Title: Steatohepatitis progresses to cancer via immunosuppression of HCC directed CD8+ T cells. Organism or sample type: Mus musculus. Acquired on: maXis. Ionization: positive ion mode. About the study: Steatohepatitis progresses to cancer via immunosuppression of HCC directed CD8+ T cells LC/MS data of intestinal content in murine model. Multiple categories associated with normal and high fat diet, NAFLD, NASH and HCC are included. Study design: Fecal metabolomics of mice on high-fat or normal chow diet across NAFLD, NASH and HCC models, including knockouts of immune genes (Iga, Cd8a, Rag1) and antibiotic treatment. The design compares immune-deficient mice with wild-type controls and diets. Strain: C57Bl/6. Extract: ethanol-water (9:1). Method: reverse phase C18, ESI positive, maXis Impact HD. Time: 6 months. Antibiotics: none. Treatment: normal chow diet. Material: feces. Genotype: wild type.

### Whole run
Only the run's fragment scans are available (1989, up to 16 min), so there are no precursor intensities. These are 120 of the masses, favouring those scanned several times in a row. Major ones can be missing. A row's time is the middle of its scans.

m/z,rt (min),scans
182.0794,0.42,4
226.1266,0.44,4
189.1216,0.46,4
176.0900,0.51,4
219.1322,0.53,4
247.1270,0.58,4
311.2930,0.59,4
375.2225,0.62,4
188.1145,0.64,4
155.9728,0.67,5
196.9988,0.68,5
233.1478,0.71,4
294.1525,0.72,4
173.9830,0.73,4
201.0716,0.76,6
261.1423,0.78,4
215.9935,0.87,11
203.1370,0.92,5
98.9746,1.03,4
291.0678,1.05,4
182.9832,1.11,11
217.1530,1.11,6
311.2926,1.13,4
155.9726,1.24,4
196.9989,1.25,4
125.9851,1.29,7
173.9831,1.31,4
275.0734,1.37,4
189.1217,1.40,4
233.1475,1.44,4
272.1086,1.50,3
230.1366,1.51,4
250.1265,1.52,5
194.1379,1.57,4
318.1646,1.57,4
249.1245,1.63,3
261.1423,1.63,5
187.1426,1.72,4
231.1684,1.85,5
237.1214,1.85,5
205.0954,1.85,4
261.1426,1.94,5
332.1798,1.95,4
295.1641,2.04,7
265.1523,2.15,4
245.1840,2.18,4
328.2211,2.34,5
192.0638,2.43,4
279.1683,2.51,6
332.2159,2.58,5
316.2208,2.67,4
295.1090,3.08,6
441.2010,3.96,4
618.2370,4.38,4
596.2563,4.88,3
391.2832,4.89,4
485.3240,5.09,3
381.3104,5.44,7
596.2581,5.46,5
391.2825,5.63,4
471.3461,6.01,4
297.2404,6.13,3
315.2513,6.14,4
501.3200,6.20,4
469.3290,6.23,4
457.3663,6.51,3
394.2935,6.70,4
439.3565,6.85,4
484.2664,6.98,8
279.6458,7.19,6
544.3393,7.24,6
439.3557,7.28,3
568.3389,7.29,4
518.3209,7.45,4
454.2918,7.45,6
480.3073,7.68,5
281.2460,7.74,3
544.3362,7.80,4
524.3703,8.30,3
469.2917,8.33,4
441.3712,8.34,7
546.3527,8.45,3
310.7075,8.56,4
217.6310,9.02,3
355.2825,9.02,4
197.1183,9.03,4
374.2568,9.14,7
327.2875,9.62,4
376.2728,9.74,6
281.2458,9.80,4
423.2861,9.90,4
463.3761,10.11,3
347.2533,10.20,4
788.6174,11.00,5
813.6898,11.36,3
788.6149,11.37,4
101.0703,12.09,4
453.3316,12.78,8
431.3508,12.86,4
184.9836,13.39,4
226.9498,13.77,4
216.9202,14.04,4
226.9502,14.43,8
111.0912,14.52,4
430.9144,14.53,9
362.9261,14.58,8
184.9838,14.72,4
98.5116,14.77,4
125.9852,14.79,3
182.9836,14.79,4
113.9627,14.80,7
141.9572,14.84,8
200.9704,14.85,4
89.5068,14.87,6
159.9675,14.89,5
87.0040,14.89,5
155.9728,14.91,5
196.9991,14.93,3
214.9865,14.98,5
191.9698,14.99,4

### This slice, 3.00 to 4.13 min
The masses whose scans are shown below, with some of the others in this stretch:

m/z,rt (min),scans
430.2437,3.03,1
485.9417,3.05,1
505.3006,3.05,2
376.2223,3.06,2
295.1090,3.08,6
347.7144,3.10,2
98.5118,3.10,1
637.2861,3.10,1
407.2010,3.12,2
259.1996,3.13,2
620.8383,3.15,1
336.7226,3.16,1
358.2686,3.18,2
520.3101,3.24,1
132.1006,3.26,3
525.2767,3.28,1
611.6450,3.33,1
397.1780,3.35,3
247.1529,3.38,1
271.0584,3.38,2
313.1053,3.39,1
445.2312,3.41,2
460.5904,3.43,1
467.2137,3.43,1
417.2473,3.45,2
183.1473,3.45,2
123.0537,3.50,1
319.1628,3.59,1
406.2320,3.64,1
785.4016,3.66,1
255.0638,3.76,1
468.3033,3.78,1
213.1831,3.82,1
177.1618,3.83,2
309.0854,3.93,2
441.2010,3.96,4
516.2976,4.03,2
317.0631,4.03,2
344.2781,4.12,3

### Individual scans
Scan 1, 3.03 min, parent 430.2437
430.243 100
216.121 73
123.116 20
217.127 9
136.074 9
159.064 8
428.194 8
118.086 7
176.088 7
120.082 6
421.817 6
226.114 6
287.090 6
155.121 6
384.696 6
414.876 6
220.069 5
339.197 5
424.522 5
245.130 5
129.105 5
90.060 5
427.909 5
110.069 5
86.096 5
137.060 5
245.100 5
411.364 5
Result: [M+H]+ of C21H35NO8; best candidate, uncertain: COC(=O)CCC(=O)OCCN1C(C)(C)CC(OC(=O)CCC(=O)OC)CC1(C)C. This scan alone may not settle the call.
Candidates for C21H35NO8 [M+H]+, with the chance of each: COC(=O)CCC(=O)OCCN1C(C)(C)CC(OC(=O)CCC(=O)OC)CC1(C)C (59%) | something else (41%)
Assigned peaks: 430.243 C21H36NO8+ (precursor) | 339.197 C15H31O8+ loss of C6H5N | 245.100 C11H17O6+ | 216.121 C10H18NO4+ | 159.064 C7H11O4+ | 137.060 C8H9O2+ | 136.074 C8H10NO+ | 123.116 C9H15+ | 120.082 C8H10N+ | 118.086 C5H12NO2+ | 86.096 C5H12N+

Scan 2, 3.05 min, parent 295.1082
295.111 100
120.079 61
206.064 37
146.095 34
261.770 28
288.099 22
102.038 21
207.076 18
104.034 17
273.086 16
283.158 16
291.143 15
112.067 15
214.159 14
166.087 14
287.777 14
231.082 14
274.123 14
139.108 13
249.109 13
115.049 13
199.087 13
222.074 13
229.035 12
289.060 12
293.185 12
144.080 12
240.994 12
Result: Tentative composition C14H19N2O3S+. This scan alone may not settle the call.

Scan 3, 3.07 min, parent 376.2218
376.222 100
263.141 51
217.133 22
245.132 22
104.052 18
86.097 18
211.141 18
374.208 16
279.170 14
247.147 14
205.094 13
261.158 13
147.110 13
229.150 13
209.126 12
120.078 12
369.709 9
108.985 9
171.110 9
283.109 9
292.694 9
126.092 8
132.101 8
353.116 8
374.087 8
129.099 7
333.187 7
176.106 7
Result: C20H30N3O4+; most likely C20H29N3O4 as [M+H]+. No structure assigned. This scan alone may not settle the call.
Candidates for C20H29N3O4 [M+H]+, with the chance of each: Ile-Phe-Pro, CCC(C)C(N)C(=O)NC(Cc1ccccc1)C(=O)N1CCCC1C(=O)O (10%) | Leu-Phe-Pro, CC(C)CC(N)C(=O)NC(Cc1ccccc1)C(=O)N1CCCC1C(=O)O (10%) | Phe-Leu-Pro, CC(C)CC(NC(=O)C(N)Cc1ccccc1)C(=O)N1CCCC1C(=O)O (7%) | Phe-Ile-Pro, CCC(C)C(NC(=O)C(N)Cc1ccccc1)C(=O)N1CCCC1C(=O)O (6%) | Phe-Pro-Ile, CCC(C)C(NC(=O)C1CCCN1C(=O)C(N)Cc1ccccc1)C(=O)O (5%) | something else (62%)
Assigned peaks: 376.222 C20H30N3O4+ (precursor) | 279.170 C15H23N2O3+ loss of C5H7NO | 263.141 C19H19O+ | 261.158 C15H21N2O2+ | 247.147 C19H19+ | 245.132 C19H17+ | 229.150 C11H21N2O3+ | 217.133 C13H17N2O+ | 211.141 C11H19N2O2+ | 209.126 C11H17N2O2+ | 205.094 C11H13N2O2+ | 176.106 C11H14NO+ | 171.110 C8H15N2O2+ | 147.110 C6H15N2O2+ | 132.101 C6H14NO2+ | 126.092 C7H12NO+ | 86.097 C5H12N+

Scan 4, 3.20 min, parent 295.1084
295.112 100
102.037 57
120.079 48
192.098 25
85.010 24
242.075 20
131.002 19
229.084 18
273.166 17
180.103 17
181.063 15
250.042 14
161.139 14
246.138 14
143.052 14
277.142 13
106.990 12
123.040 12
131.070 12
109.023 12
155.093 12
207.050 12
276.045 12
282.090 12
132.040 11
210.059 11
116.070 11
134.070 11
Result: C14H19N2O3S+; most likely C14H18N2O3S as [M+H]+. No structure assigned. This scan alone may not settle the call.
Candidates for C14H18N2O3S [M+H]+, with the chance of each: CC1NC(C(=O)NC(Cc2ccccc2)C(=O)O)CS1 (18%) | something else (82%)
Assigned peaks: 295.112 C14H19N2O3S+ (precursor) | 229.084 C14H13O3+ | 143.052 C7H11OS+ | 131.070 C6H11O3+ | 120.079 C8H10N+ | 116.070 C5H10NO2+ | 102.037 C4H8NS+ | 85.010 C4H5S+

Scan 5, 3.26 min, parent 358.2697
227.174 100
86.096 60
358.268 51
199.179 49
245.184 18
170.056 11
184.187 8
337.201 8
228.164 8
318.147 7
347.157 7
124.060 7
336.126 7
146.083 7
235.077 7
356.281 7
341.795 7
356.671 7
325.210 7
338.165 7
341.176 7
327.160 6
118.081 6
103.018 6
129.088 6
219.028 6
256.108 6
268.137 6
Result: C18H36N3O4+; most likely C18H35N3O4 as [M+H]+. No structure assigned. This scan alone may not settle the call.
Assigned peaks: 358.268 C18H36N3O4+ (precursor) | 245.184 C12H25N2O3+ | 227.174 C12H23N2O2+ | 199.179 C11H23N2O+ | 124.060 C3H10NO4+ | 86.096 C5H12N+

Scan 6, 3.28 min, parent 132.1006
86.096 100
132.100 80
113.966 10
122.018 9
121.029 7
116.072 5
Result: C6H14NO2+; most likely C6H13NO2 as [M+H]+. No structure assigned. Class: Carboxylic acids and derivatives.
Candidates for C6H13NO2 [M+H]+, with the chance of each: Isoleucine, CCC(C)C(N)C(=O)O (16%) | Leucine, CC(C)CC(N)C(=O)O (5%) | something else (79%)
Assigned peaks: 132.100 C6H14NO2+ (precursor) | 86.096 C5H12N+ loss of CH2O2

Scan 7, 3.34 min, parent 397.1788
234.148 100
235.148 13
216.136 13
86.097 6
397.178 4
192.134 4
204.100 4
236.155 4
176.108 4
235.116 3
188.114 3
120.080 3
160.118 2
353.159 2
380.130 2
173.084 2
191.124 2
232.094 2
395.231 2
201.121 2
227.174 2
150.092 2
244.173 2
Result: Tentative composition C19H29N2O5S+. Class: Carboxylic acids and derivatives.
Assigned peaks: 397.178 C19H29N2O5S+ (precursor) | 216.136 C14H18NO+ | 86.097 C5H12N+

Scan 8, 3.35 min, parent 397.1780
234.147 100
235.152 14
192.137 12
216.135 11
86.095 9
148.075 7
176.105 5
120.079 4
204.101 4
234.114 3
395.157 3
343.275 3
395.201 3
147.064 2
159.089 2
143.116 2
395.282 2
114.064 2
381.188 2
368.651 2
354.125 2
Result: Tentative composition C19H29N2O5S+. Class: Carboxylic acids and derivatives.
Assigned peaks: 234.147 C14H20NO2+ | 216.135 C14H18NO+ | 192.137 C12H18NO+ | 176.105 C11H14NO+ | 148.075 C9H10NO+ | 120.079 C8H10N+ | 86.095 C5H12N+

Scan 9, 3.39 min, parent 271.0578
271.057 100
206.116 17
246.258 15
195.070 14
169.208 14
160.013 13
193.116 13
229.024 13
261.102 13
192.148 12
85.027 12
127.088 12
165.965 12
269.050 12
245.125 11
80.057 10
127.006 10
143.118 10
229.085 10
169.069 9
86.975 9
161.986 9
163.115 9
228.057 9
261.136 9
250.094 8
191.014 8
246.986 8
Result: Tentative composition C15H11O5+. This scan alone may not settle the call. Much of the strong signal is not assigned to this ion.

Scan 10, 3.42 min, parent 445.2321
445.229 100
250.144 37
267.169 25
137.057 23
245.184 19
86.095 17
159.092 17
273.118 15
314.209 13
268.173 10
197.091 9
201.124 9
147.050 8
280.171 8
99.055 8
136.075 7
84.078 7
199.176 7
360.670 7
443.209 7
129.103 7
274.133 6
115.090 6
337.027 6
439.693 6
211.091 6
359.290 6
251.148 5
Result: C24H33N2O6+; most likely C24H32N2O6 as [M+H]+. No structure assigned. This scan alone may not settle the call.
Candidates for C24H32N2O6 [M+H]+, with the chance of each: JBIR-94, COc1cc(CCC(=O)NCCCCNC(=O)CCc2ccc(O)c(OC)c2)ccc1O (24%) | something else (76%)
Assigned peaks: 445.229 C24H33N2O6+ (precursor) | 314.209 C20H28NO2+ | 245.184 C12H25N2O3+ | 211.091 C6H15N2O6+ | 197.091 C9H13N2O3+ | 159.092 C10H11N2+ | 136.075 C8H10NO+ | 129.103 C6H13N2O+ | 99.055 C4H7N2O+ | 86.095 C5H12N+

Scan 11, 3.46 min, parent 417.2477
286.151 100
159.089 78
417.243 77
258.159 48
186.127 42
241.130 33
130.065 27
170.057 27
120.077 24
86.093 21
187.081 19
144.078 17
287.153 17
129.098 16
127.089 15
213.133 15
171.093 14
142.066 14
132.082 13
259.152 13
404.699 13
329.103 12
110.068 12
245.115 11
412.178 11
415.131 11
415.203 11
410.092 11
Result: Tentative composition C22H33N4O4+.
Candidates for C22H32N4O4 [M+H]+, with the chance of each: CC(C)CC(NC(=O)C(NC(=O)C(N)Cc1c[nH]c2ccccc12)C(C)C)C(=O)O (14%) | CCC(C)C(NC(=O)C(Cc1c[nH]c2ccccc12)NC(=O)C(N)C(C)C)C(=O)O (9%) | CCC(C)C(NC(=O)C(NC(=O)C(N)Cc1c[nH]c2ccccc12)C(C)C)C(=O)O (8%) | CC(C)CC(NC(=O)C(Cc1c[nH]c2ccccc12)NC(=O)C(N)C(C)C)C(=O)O (7%) | something else (62%)
Assigned peaks: 417.243 C22H33N4O4+ (precursor) | 286.151 C16H20N3O2+ | 259.152 C14H19N4O+ | 258.159 C15H20N3O+ | 245.115 C15H17O3+ | 213.133 C9H17N4O2+ | 187.081 C6H11N4O3+ | 186.127 C13H16N+ | 159.089 C10H11N2+ | 130.065 C9H8N+

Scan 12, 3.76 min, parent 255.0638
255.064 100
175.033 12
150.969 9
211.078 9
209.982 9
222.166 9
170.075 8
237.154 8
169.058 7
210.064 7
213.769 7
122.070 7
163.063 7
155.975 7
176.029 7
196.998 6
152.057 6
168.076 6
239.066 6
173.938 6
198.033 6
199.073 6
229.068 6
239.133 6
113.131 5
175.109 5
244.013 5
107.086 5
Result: Tentative composition C15H11O4+. This scan alone may not settle the call.

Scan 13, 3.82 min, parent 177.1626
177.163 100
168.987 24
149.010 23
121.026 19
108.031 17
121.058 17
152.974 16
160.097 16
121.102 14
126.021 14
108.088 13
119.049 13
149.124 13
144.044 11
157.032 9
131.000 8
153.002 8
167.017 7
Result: The ion is C13H21+. Possibly formed in the source.

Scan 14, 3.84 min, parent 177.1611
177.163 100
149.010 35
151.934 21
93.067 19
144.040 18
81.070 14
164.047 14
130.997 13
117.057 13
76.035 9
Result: The ion is C13H21+. Possibly formed in the source.

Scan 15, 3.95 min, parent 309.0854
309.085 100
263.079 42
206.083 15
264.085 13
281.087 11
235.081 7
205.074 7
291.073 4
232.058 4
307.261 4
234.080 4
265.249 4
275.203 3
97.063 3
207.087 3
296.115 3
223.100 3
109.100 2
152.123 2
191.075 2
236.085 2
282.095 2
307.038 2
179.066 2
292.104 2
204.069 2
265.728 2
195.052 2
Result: [M+H]+ of C17H12N2O4, probably Flazin, O=C(O)c1cc2c([nH]c3ccccc32)c(-c2ccc(CO)o2)n1. Class: Harmala alkaloids.
Candidates for C17H12N2O4 [M+H]+, with the chance of each: Flazin, O=C(O)c1cc2c([nH]c3ccccc32)c(-c2ccc(CO)o2)n1 (78%) | something else (22%)
Assigned peaks: 309.085 C17H13N2O4+ (precursor) | 291.073 C17H11N2O3+ loss of H2O | 281.087 C16H13N2O3+ loss of CO | 263.079 C16H11N2O2+ loss of CH2O2 | 232.058 C12H10NO4+ loss of C5H3N | 205.074 C14H9N2+

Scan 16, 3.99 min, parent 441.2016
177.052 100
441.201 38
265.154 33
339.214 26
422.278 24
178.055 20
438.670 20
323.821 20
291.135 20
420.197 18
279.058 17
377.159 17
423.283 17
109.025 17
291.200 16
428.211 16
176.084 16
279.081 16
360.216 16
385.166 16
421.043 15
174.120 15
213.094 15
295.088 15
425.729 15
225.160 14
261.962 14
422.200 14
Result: The ion is C24H29N2O6+. This scan alone may not settle the call.

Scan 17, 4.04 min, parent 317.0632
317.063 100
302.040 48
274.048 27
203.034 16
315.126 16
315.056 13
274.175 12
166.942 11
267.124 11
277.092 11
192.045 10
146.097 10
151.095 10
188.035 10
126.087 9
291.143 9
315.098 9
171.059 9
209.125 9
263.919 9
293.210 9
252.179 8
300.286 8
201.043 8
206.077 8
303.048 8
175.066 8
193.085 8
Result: Tentative composition C16H13O7+.

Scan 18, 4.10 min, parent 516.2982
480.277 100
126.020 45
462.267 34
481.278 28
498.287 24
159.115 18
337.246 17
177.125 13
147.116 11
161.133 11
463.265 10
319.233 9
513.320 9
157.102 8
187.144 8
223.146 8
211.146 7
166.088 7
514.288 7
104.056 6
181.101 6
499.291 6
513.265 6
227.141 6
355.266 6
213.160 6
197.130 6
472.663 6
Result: [M+H]+ of C26H45NO7S; best candidate, uncertain: taurohyocholic acid, CC(CCC(=O)NCCS(=O)(=O)O)C1CCC2C3C(O)C(O)C4CC(O)CCC4(C)C3CCC12C. Class: Steroids and steroid derivatives.
Candidates for C26H45NO7S [M+H]+, with the chance of each: taurohyocholic acid, CC(CCC(=O)NCCS(=O)(=O)O)C1CCC2C3C(O)C(O)C4CC(O)CCC4(C)C3CCC12C (53%) | CC(CCC(=O)NCCS(=O)(=O)O)C1CCC2C3CC(O)C4CC(O)CCC4(C)C3CC(O)C12C (7%) | CC(CCC(=O)NCCS(=O)(=O)O)C1CCC2C3(O)CCC4CC(O)CCC4(C)C3CC(O)C12C (5%) | something else (35%)
Assigned peaks: 498.287 C26H44NO6S+ loss of H2O | 480.277 C26H42NO5S+ loss of 2 H2O | 463.265 C23H43O7S+ loss of C3H3N | 462.267 C26H40NO4S+ loss of 3 H2O | 355.266 C21H39O2S+ | 227.141 C16H19O+ | 223.146 C17H19+ | 213.160 C16H21+ | 211.146 C16H19+ | 197.130 C15H17+ | 177.125 C12H17O+ | 166.088 C6H16NO2S+ | 161.133 C12H17+ | 159.115 C12H15+ | 157.102 C9H17S+ | 147.116 C11H15+ | 126.020 C2H8NO3S+

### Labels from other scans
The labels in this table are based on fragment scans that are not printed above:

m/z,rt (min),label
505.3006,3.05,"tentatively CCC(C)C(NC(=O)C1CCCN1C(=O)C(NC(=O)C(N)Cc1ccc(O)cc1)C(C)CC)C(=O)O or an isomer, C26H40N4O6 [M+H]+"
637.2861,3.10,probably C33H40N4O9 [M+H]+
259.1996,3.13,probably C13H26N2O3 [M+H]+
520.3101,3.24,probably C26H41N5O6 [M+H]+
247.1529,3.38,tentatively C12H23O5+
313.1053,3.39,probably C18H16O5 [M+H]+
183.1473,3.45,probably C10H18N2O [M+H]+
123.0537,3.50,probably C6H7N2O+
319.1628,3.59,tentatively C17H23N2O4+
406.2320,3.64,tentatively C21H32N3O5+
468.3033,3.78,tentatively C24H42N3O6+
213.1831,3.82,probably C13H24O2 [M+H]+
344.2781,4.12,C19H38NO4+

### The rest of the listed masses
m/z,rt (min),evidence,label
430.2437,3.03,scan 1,"tentatively COC(=O)CCC(=O)OCCN1C(C)(C)CC(OC(=O)CCC(=O)OC)CC1(C)C, C21H35NO8 [M+H]+, usually a lab contaminant"
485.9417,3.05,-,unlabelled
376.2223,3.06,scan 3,probably C20H29N3O4 [M+H]+
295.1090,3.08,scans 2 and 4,probably C14H18N2O3S [M+H]+
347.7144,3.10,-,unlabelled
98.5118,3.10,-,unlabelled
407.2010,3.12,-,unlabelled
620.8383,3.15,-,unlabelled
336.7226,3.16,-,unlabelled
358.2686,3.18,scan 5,probably C18H35N3O4 [M+H]+
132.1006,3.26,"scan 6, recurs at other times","probably C6H13NO2 [M+H]+ (perhaps background, or a peak's tail)"
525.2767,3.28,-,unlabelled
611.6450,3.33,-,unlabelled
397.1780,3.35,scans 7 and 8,tentatively C19H29N2O5S+
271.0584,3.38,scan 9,tentatively C15H11O5+ (the spectrum may be mixed)
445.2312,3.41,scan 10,probably C24H32N2O6 [M+H]+
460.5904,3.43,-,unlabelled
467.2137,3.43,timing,probably [M+Na]+ of the molecule that gives 445.2312 (C24H32N2O6)
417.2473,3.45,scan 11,tentatively C22H33N4O4+
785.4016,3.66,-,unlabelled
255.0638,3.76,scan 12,tentatively C15H11O4+
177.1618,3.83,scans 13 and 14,probably C13H21+
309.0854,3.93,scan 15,"likely Flazin, C17H12N2O4 [M+H]+"
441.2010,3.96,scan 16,probably C24H29N2O6+
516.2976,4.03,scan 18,"tentatively taurohyocholic acid, C26H45NO7S [M+H]+"
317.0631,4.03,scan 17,tentatively C16H13O7+

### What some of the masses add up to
- At 3.41 min, 2 masses probably come from one molecule, C24H32N2O6: 445.2312 [M+H]+ and 467.2137 [M+Na]+.